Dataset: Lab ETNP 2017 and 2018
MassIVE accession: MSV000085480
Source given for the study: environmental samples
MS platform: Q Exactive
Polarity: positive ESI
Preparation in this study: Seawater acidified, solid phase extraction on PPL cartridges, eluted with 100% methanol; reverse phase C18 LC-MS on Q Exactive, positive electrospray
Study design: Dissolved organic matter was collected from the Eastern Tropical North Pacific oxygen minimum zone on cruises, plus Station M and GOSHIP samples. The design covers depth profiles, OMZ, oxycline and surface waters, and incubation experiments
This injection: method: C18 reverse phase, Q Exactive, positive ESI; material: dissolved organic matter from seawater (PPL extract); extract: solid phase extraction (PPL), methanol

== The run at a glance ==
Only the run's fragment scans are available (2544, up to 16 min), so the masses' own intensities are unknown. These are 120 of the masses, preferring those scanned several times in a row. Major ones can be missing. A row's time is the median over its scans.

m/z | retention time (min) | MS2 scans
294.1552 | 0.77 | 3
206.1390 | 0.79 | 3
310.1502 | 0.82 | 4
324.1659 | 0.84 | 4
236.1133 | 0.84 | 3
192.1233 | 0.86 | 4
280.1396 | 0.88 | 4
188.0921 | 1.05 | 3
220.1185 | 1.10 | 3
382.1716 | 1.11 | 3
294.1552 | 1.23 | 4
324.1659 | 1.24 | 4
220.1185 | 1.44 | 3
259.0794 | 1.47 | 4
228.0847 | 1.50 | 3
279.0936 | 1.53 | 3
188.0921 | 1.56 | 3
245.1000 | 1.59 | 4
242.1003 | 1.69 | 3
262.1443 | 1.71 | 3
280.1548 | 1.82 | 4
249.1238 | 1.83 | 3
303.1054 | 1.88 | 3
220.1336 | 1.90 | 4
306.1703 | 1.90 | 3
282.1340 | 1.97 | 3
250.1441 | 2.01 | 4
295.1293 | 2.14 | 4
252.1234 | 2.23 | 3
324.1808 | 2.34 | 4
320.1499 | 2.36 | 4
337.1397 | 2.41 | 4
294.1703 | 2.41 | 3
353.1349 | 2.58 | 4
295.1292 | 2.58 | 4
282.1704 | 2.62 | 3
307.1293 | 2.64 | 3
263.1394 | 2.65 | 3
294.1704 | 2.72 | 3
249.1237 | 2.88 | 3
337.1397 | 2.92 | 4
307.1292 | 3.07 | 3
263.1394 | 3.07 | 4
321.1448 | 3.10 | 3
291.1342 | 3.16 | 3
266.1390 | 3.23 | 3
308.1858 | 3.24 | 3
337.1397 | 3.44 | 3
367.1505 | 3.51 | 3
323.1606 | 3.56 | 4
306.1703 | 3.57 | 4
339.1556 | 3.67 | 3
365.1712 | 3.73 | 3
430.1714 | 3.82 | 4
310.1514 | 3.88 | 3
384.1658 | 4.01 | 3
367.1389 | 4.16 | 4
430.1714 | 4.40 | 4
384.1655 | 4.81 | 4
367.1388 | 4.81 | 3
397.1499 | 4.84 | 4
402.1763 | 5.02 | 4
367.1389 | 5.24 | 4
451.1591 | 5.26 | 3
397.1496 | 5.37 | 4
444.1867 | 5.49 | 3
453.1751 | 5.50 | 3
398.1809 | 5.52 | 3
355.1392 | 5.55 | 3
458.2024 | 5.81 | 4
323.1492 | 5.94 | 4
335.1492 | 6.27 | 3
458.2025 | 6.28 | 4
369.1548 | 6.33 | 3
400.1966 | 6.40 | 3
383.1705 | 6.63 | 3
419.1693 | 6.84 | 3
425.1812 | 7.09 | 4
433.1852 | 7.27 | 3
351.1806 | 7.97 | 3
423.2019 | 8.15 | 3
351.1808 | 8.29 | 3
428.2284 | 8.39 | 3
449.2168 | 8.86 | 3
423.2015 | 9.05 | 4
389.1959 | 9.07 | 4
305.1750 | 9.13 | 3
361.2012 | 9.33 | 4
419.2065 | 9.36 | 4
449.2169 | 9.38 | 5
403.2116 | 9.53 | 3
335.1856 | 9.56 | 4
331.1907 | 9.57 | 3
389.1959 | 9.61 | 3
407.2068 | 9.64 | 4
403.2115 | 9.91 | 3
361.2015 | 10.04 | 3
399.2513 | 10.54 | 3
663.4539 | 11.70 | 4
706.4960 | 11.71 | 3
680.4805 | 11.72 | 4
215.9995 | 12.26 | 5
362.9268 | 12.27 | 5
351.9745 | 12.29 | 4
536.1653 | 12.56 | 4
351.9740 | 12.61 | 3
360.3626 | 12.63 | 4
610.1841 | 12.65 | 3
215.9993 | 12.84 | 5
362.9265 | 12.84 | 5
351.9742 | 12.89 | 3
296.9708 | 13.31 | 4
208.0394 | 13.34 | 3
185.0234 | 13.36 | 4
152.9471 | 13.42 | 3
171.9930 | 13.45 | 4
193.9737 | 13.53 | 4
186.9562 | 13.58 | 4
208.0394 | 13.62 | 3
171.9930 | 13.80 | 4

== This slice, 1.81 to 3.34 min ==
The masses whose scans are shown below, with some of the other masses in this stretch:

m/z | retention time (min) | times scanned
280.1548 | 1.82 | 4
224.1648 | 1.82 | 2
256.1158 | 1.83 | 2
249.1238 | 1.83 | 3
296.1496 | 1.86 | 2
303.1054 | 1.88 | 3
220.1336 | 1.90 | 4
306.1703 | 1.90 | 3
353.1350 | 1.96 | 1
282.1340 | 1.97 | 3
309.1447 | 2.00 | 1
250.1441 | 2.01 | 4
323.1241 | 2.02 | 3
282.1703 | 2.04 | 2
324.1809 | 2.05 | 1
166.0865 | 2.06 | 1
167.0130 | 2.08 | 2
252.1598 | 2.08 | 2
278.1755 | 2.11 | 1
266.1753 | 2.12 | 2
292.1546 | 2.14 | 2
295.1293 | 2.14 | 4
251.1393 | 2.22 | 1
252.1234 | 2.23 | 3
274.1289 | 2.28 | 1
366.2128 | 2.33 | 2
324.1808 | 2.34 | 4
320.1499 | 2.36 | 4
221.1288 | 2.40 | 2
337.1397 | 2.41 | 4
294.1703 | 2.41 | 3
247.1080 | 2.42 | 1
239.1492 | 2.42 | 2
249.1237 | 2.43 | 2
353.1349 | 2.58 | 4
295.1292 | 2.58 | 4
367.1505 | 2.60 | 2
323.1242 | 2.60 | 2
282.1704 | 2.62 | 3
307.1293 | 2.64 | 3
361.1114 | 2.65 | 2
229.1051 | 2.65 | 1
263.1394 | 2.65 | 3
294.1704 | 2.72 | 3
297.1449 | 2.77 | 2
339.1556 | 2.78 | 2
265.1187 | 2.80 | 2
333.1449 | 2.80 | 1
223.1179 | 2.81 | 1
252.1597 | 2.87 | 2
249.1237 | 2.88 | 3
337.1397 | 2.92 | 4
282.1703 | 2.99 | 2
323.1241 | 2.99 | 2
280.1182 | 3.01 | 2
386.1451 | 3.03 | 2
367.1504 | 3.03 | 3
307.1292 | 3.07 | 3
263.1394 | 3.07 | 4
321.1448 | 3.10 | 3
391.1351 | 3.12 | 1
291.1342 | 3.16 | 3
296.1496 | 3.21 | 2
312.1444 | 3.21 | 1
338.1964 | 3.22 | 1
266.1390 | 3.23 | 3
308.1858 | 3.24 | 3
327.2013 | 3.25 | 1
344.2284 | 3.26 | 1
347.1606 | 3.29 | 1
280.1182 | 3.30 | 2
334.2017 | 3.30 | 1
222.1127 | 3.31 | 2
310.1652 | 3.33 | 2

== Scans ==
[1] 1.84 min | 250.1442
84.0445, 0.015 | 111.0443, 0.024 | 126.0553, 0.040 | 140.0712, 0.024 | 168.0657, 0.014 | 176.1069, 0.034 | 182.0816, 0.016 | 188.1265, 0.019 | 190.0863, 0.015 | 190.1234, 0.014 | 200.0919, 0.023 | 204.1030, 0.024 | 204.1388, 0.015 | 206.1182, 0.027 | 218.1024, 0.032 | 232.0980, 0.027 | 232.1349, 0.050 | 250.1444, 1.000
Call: Tentative composition C14H20NO3+.
Annotated peaks:
84.0445 C4H6NO+
111.0443 C6H7O2+
126.0553 C6H8NO2+
140.0712 C7H10NO2+
168.0657 C8H10NO3+ loss of C6H10
176.1069 C11H14NO+ loss of C3H6O2
182.0816 C9H12NO3+ loss of C5H8
190.0863 C11H12NO2+ loss of C3H8O
190.1234 C12H16NO+ loss of C2H4O2
204.1030 C12H14NO2+ loss of C2H6O
204.1388 C13H18NO+ loss of CH2O2
206.1182 C12H16NO2+ loss of C2H4O
250.1444 C14H20NO3+ (precursor)

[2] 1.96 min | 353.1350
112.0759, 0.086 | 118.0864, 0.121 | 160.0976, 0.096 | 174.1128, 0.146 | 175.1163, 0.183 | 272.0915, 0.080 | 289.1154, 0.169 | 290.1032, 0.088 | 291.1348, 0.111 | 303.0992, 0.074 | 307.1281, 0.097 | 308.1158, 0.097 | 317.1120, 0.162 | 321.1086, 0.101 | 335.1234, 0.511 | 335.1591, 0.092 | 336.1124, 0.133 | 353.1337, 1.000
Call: Tentative composition C16H21N2O7+.
Annotated peaks:
112.0759 C6H10NO+
118.0864 C5H12NO2+
160.0976 C7H14NO3+
174.1128 C8H16NO3+
272.0915 C15H14NO4+
289.1154 C12H19NO7+•
290.1032 C15H16NO5+ loss of CH5NO2
291.1348 C15H19N2O4+ loss of CH2O3
303.0992 C15H15N2O5+
307.1281 C15H19N2O5+ loss of CH2O2
321.1086 C15H17N2O6+ loss of CH4O
335.1234 C16H19N2O6+ loss of H2O
353.1337 C16H21N2O7+ (precursor)

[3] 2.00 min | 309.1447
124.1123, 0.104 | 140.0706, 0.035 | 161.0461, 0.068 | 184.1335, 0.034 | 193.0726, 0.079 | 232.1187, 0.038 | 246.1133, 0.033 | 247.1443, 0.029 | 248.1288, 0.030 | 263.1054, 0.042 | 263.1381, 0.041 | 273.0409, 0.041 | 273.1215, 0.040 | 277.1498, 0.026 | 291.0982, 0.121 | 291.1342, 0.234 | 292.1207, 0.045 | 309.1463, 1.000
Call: Tentative composition C15H21N2O5+.
Annotated peaks:
124.1123 C8H14N+
140.0706 C7H10NO2+
184.1335 C10H18NO2+
232.1187 C10H18NO5+ loss of C5H3N
246.1133 C14H16NO3+ loss of CH5NO2
247.1443 C14H19N2O2+ loss of CH2O3
248.1288 C14H18NO3+ loss of CH3NO2
291.1342 C15H19N2O4+ loss of H2O
309.1463 C15H21N2O5+ (precursor)

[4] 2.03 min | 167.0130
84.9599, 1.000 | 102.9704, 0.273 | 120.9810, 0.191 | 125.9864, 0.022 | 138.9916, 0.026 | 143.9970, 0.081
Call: Likely inorganic or metal-containing ion.

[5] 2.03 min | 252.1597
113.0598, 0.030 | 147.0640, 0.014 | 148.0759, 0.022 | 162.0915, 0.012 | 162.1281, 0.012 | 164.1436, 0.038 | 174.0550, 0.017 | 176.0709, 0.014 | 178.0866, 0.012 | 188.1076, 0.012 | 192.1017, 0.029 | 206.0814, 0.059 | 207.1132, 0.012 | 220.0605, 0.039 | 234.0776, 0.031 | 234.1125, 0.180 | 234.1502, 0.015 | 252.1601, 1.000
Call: Tentative composition C14H22NO3+.

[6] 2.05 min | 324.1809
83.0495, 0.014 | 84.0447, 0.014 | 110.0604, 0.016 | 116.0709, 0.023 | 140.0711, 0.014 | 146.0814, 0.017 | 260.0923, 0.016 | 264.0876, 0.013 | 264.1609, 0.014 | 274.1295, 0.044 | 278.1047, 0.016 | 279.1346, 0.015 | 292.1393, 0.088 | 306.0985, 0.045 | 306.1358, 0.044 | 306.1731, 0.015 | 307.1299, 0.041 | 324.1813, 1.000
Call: Tentative composition C17H26NO5+. This scan alone may not settle the call.

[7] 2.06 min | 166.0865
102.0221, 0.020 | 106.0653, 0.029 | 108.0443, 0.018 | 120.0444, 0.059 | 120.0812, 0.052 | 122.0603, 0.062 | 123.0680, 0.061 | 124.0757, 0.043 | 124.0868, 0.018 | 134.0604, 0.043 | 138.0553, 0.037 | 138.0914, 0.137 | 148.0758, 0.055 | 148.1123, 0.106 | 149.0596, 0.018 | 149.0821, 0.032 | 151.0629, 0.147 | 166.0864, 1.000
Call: Composition C9H12NO2+; not identified further.
Annotated peaks:
106.0653 C7H8N+ loss of C2H4O2
108.0443 C6H6NO+ loss of C3H6O
120.0444 C7H6NO+ loss of C2H6O
120.0812 C8H10N+ loss of CH2O2
122.0603 C7H8NO+ loss of C2H4O
123.0680 C7H9NO+•
124.0757 C7H10NO+ loss of C2H2O
134.0604 C8H8NO+ loss of CH4O
138.0553 C7H8NO2+ loss of C2H4
138.0914 C8H12NO+ loss of CO
148.0758 C9H10NO+ loss of H2O
149.0596 C9H9O2+ loss of NH3
151.0629 C8H9NO2+•
166.0864 C9H12NO2+ (precursor)

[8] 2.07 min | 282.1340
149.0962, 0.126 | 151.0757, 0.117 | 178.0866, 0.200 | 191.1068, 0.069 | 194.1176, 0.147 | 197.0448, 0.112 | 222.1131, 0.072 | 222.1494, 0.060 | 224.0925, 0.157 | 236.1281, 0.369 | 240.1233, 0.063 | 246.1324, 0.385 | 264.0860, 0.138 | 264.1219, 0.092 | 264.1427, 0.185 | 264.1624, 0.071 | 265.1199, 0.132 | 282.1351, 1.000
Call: Ion C14H20NO5+, likely [M+H]+ of C14H19NO5; structure open.
Annotated peaks:
149.0962 C10H13O+
151.0757 C9H11O2+
178.0866 C10H12NO2+
191.1068 C12H15O2+ loss of C2H5NO3
194.1176 C11H16NO2+ loss of C3H4O3
197.0448 C9H9O5+ loss of C5H11N
222.1131 C12H16NO3+ loss of C2H4O2
224.0925 C11H14NO4+ loss of C3H6O
236.1281 C13H18NO3+ loss of CH2O2
240.1233 C12H18NO4+ loss of C2H2O
282.1351 C14H20NO5+ (precursor)

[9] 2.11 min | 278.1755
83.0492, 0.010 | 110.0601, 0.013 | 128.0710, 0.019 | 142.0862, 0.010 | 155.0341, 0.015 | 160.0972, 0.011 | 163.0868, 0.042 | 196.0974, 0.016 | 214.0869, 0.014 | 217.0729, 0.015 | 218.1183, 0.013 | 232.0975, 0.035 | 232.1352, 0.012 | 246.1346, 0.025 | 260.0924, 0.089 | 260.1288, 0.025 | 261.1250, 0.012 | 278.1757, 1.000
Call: Tentative composition C16H24NO3+. This scan alone may not settle the call.

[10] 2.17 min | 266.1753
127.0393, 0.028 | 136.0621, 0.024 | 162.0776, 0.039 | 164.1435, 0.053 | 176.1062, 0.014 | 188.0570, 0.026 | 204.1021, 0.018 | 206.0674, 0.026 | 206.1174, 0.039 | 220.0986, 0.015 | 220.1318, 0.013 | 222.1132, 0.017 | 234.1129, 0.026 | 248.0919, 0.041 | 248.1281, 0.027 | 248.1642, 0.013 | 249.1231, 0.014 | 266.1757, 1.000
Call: Tentative composition C15H24NO3+.

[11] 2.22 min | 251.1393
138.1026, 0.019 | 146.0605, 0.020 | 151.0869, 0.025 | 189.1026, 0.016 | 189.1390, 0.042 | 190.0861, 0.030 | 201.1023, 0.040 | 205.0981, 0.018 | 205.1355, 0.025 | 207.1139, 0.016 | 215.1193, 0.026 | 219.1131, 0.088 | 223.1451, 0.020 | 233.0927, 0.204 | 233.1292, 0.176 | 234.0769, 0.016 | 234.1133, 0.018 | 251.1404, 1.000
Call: Composition C13H19N2O3+; not identified further.
Annotated peaks:
146.0605 C9H8NO+
151.0869 C8H11N2O+
189.1026 C11H13N2O+ loss of C2H6O2
189.1390 C12H17N2+ loss of CH2O3
190.0861 C11H12NO2+ loss of C2H7NO
201.1023 C12H13N2O+
205.0981 C11H13N2O2+ loss of C2H6O
207.1139 C11H15N2O2+ loss of C2H4O
219.1131 C12H15N2O2+ loss of CH4O
223.1451 C12H19N2O2+ loss of CO
233.1292 C13H17N2O2+ loss of H2O
234.1133 C13H16NO3+ loss of NH3
251.1404 C13H19N2O3+ (precursor)

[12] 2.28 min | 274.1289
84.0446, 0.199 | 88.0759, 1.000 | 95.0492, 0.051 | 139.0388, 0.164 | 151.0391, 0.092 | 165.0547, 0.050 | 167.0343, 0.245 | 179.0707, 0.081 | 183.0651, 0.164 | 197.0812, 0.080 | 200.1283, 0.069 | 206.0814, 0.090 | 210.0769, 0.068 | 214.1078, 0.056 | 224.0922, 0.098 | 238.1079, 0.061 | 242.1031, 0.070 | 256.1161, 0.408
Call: Composition C12H20NO6+; not identified further.
Annotated peaks:
84.0446 C4H6NO+
88.0759 C4H10NO+
95.0492 C6H7O+
139.0388 C7H7O3+
165.0547 C9H9O3+
179.0707 C10H11O3+
183.0651 C9H11O4+ loss of C3H9NO2
197.0812 C10H13O4+ loss of C2H7NO2
200.1283 C10H18NO3+ loss of C2H2O3
206.0814 C11H12NO3+
210.0769 C10H12NO4+
214.1078 C10H16NO4+ loss of C2H4O2
224.0922 C11H14NO4+
238.1079 C12H16NO4+ loss of 2 H2O
242.1031 C11H16NO5+ loss of CH4O

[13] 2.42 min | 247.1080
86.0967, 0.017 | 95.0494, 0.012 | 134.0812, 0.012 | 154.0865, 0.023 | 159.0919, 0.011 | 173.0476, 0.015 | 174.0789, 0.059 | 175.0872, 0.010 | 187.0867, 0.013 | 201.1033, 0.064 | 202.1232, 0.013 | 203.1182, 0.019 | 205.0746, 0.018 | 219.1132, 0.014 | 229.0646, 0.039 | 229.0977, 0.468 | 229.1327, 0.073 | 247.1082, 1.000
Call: Composition C13H15N2O3+; not identified further.
Annotated peaks:
154.0865 C8H12NO2+ loss of C5H3NO
174.0789 C10H10N2O+•
201.1033 C12H13N2O+ loss of CH2O2
229.0977 C13H13N2O2+ loss of H2O
247.1082 C13H15N2O3+ (precursor)

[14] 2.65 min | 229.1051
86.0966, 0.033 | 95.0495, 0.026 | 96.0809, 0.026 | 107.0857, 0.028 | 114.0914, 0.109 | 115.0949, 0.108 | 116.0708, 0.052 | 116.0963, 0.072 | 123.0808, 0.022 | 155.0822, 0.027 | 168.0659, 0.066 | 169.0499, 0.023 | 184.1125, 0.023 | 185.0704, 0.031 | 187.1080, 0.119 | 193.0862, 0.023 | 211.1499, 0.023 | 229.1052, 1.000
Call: Small ions: 169.0499 C8H9O4+, 168.0659 C8H10NO3+, 155.0822 C7H11N2O2+, 96.0809 C6H10N+, 86.0966 C5H12N+. Possible markers: 86.0966 (leucine or isoleucine immonium). No formula scored well. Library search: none.

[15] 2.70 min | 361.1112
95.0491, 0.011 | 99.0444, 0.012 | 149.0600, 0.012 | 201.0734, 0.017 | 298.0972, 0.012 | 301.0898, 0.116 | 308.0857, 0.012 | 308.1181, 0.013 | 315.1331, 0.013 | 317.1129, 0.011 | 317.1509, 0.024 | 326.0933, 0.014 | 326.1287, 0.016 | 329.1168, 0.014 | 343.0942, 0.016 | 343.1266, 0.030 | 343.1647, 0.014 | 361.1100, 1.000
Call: Tentative composition C13H22NaO10+.

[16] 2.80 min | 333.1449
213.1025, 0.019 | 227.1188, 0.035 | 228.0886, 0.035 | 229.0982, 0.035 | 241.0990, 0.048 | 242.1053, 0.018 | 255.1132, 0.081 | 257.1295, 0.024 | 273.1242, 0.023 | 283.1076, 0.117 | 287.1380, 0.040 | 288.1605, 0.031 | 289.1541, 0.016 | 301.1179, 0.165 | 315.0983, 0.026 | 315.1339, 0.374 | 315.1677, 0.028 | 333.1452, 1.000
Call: Composition C17H21N2O5+; not identified further.
Annotated peaks:
213.1025 C13H13N2O+
227.1188 C14H15N2O+
229.0982 C13H13N2O2+
255.1132 C15H15N2O2+ loss of C2H6O3
257.1295 C15H17N2O2+ loss of C2H4O3
273.1242 C15H17N2O3+ loss of C2H4O2
283.1076 C16H15N2O3+
289.1541 C16H21N2O3+ loss of CO2
301.1179 C16H17N2O4+ loss of CH4O
315.1339 C17H19N2O4+ loss of H2O
333.1452 C17H21N2O5+ (precursor)

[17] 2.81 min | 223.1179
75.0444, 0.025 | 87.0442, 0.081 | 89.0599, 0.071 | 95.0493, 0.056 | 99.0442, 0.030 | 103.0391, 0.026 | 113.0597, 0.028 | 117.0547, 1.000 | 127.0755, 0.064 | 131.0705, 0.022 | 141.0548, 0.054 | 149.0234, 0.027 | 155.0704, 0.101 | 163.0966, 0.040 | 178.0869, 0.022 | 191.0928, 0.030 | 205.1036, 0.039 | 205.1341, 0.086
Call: Ion C9H19O6+, likely [M+H]+ of C9H18O6; structure open.
Annotated peaks:
87.0442 C4H7O2+
89.0599 C4H9O2+
95.0493 C6H7O+
117.0547 C5H9O3+
127.0755 C7H11O2+
141.0548 C7H9O3+
155.0704 C8H11O3+
163.0966 C7H15O4+ loss of C2H4O2

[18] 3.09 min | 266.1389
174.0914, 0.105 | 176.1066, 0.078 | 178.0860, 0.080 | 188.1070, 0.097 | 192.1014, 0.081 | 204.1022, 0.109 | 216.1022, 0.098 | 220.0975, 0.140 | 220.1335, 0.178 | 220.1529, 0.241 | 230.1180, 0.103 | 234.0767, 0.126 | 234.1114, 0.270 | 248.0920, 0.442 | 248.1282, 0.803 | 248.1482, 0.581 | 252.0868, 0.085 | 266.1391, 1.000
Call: Probably not a sample metabolite as such: calcium adduct ion, CaC11H25NO2Na+.

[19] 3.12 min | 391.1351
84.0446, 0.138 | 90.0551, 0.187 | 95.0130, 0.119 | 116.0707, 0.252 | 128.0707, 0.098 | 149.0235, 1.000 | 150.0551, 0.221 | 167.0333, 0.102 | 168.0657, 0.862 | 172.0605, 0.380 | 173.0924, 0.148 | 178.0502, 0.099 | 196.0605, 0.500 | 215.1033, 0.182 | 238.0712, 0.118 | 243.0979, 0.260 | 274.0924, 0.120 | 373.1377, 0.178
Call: Neutral losses: C6H8O6 to 215.1033. Tentative formulas, best first: C15H23N2O10+ 0.87. The first would be C15H22N2O10 as [M+H]+. Under C15H23N2O10+: assigned ions: 274.0924 C11H16NO7+, 243.0979 C10H15N2O5+, 238.0712 C11H12NO5+, 215.1033 C9H15N2O4+, 196.0605 C9H10NO4+, 178.0502 C9H8NO3+, 173.0924 C7H13N2O3+, 172.0605 C7H10NO4+, 168.0657 C8H10NO3+, 167.0333 C8H7O4+, 150.0551 C8H8NO2+, 149.0235 C8H5O3+, 128.0707 C6H10NO2+, 116.0707 C5H10NO2+, 95.0130 C5H3O2+, 90.0551 C3H8NO2+, 84.0446 C4H6NO+. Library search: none.

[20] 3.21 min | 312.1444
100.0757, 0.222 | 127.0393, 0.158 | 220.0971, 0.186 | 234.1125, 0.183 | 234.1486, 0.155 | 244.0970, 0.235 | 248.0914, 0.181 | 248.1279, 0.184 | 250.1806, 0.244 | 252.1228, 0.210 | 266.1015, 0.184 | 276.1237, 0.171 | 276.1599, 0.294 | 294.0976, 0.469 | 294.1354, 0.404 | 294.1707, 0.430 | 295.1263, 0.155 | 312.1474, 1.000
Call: Ion C15H22NO6+, likely [M+H]+ of C15H21NO6; structure open.
Annotated peaks:
100.0757 C5H10NO+
127.0393 C6H7O3+
220.0971 C12H14NO3+ loss of C3H8O3
234.1125 C13H16NO3+ loss of C2H6O3
234.1486 C14H20NO2+ loss of CH2O4
244.0970 C14H14NO3+
248.0914 C13H14NO4+
248.1279 C14H18NO3+ loss of CH2O2 + H2O
252.1228 C13H18NO4+ loss of C2H4O2
276.1237 C15H18NO4+ loss of 2 H2O
312.1474 C15H22NO6+ (precursor)
Possible structures for C15H21NO6 [M+H]+ (probability):
Domoic acid, CC(=CC=CC(C)C(=O)O)C1CNC(C(=O)O)C1CC(=O)O 0.27
none of these 0.73

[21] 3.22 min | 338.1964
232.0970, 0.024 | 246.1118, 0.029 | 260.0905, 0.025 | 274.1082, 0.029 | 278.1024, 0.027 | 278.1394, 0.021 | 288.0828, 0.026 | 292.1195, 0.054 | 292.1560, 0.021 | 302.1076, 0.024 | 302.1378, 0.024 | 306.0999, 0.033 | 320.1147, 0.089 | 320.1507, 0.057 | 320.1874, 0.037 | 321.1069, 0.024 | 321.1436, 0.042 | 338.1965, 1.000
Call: Tentative composition C18H28NO5+. Another ion of the same compound would help confirm this.

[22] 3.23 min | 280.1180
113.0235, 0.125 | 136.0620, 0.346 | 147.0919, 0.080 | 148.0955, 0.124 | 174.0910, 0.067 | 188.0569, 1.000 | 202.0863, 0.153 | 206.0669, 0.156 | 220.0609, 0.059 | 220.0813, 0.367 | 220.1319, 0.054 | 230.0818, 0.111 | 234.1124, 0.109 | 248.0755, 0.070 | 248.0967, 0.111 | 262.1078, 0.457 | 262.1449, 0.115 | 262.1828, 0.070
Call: Composition C14H18NO5+; not identified further.

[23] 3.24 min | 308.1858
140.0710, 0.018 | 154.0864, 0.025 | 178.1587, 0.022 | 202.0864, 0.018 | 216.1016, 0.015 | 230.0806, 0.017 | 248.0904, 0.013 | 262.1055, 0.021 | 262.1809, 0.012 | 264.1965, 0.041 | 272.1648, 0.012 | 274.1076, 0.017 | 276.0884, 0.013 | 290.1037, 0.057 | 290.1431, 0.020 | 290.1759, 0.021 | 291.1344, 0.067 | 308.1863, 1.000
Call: Composition C17H26NO4+; not identified further. This scan alone may not settle the call.

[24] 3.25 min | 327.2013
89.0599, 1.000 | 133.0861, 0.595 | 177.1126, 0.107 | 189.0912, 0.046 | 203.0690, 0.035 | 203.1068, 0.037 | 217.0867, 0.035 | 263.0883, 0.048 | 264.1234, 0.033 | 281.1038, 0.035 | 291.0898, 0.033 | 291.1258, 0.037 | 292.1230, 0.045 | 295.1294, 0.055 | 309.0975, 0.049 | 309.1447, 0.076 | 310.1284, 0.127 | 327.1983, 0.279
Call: [M+H]+ of C14H30O8; a weak lead is heptaethylene glycol, OCCOCCOCCOCCOCCOCCOCCO or something close to it.
Annotated peaks:
89.0599 C4H9O2+
133.0861 C6H13O3+
177.1126 C8H17O4+
327.1983 C14H31O8+ (precursor)
Possible structures for C14H30O8 [M+H]+ (probability):
heptaethylene glycol, OCCOCCOCCOCCOCCOCCOCCO 0.14
none of these 0.86

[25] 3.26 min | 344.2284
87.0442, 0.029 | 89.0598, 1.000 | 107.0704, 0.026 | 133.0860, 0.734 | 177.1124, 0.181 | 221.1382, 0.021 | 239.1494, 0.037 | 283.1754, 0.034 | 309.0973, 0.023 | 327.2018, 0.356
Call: Elutes with scan 24, and the two masses fit one molecule, C14H30O8, as [M+H]+ there and [M+NH4]+ here. Best structure, with high confidence: heptaethylene glycol, OCCOCCOCCOCCOCCOCCOCCO (C14H30O8, [M+NH4]+). Likely class: Organooxygen compounds.
Annotated peaks:
89.0598 C4H9O2+
133.0860 C6H13O3+
177.1124 C8H17O4+
327.2018 C14H31O8+ loss of NH3
Possible structures for C14H30O8 [M+NH4]+ (probability):
heptaethylene glycol, OCCOCCOCCOCCOCCOCCOCCO 0.96
none of these 0.04

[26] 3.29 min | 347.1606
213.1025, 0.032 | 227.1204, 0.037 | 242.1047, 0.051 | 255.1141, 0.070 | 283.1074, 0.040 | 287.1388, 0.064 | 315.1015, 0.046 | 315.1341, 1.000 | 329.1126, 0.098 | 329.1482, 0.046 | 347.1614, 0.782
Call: [M+H]+ of C18H22N2O5; a weak lead is COc1cc(-c2nc3c(n2O)C(=O)CC(C)(C)C3)cc(OC)c1OC or something close to it.
Annotated peaks:
255.1141 C15H15N2O2+ loss of C3H8O3
283.1074 C16H15N2O3+
287.1388 C16H19N2O3+ loss of C2H4O2
315.1341 C17H19N2O4+ loss of CH4O
347.1614 C18H23N2O5+ (precursor)

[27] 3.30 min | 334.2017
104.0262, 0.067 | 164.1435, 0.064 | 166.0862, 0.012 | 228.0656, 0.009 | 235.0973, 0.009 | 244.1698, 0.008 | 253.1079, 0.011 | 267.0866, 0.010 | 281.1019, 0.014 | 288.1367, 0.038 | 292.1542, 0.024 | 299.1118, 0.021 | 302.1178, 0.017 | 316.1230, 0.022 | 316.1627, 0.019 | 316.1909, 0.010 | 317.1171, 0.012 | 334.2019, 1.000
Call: Tentative composition C19H28NO4+. This scan alone may not settle the call.
Annotated peaks:
104.0262 C7H4O+•
164.1435 C11H18N+
166.0862 C9H12NO2+
235.0973 C13H15O4+ loss of C6H13N
244.1698 C16H22NO+ loss of C3H6O3
288.1367 C17H20O4+•
292.1542 C16H22NO4+ loss of C3H6
316.1909 C19H26NO3+ loss of H2O
334.2019 C19H28NO4+ (precursor)

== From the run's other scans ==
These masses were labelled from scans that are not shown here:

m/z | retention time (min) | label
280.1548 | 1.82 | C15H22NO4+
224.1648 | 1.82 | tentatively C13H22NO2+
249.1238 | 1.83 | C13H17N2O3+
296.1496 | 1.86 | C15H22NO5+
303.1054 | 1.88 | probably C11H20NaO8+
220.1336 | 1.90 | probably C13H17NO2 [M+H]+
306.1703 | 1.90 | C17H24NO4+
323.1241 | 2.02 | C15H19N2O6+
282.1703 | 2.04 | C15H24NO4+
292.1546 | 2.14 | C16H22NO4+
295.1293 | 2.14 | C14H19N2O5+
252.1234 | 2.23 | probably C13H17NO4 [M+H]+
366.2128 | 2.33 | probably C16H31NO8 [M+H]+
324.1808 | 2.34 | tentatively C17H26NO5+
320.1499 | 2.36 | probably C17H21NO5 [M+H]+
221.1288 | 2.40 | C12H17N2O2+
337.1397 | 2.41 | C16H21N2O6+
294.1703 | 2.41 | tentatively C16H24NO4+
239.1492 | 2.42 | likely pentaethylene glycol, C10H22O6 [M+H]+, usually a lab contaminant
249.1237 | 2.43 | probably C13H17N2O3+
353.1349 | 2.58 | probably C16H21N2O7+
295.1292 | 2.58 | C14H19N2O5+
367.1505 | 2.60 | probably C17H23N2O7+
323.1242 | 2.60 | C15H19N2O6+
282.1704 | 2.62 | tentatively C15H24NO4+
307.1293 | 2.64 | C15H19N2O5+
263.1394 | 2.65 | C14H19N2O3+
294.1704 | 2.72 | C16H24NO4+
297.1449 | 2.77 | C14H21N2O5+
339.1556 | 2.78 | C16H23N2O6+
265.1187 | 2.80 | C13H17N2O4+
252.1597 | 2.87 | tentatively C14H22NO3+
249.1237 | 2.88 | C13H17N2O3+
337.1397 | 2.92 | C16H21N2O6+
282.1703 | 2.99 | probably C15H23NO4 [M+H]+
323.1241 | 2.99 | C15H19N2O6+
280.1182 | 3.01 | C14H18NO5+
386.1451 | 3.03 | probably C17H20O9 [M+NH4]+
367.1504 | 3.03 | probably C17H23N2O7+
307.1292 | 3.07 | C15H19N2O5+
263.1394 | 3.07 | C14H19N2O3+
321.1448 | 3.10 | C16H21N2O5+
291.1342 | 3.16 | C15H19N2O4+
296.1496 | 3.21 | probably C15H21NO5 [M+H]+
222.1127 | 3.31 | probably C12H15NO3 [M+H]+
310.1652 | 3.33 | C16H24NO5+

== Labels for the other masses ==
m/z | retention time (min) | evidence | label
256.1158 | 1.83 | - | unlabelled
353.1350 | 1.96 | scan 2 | tentatively C16H21N2O7+
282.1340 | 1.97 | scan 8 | probably C14H19NO5 [M+H]+
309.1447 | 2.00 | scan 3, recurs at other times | tentatively C15H21N2O5+ (perhaps background, or a peak's tail)
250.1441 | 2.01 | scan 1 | tentatively C14H20NO3+
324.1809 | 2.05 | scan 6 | tentatively C17H26NO5+
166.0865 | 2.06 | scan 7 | C9H12NO2+
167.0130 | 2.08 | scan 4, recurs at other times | probably an inorganic or metal-containing ion (perhaps background, or a peak's tail)
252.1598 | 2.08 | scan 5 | tentatively C14H22NO3+
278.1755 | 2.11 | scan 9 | tentatively C16H24NO3+
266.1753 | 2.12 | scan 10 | tentatively C15H24NO3+
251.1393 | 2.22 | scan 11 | C13H19N2O3+
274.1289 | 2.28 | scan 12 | C12H20NO6+
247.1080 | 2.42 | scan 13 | C13H15N2O3+
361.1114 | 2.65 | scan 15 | tentatively C13H22NaO10+
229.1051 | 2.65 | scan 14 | unlabelled
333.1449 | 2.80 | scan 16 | C17H21N2O5+
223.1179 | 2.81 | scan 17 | probably C9H18O6 [M+H]+
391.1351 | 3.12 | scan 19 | unlabelled
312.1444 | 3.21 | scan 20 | probably C15H21NO6 [M+H]+
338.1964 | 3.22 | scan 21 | tentatively C18H28NO5+
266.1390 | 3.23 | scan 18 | probably a calcium adduct ion
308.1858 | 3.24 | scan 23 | probably C17H26NO4+
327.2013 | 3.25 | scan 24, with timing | probably [M+H]+ of the molecule that gives 344.2284 (heptaethylene glycol), usually a lab contaminant
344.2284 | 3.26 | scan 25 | heptaethylene glycol, C14H30O8 [M+NH4]+, usually a lab contaminant
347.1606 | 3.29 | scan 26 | tentatively COc1cc(-c2nc3c(n2O)C(=O)CC(C)(C)C3)cc(OC)c1OC or an isomer, C18H22N2O5 [M+H]+
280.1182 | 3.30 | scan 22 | probably C14H18NO5+
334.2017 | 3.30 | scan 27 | tentatively C19H28NO4+

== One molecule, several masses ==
- At 3.26 min, 2 masses probably come from one molecule, heptaethylene glycol (C14H30O8), usually a lab contaminant: 344.2284 [M+NH4]+ and 327.2013 [M+H]+.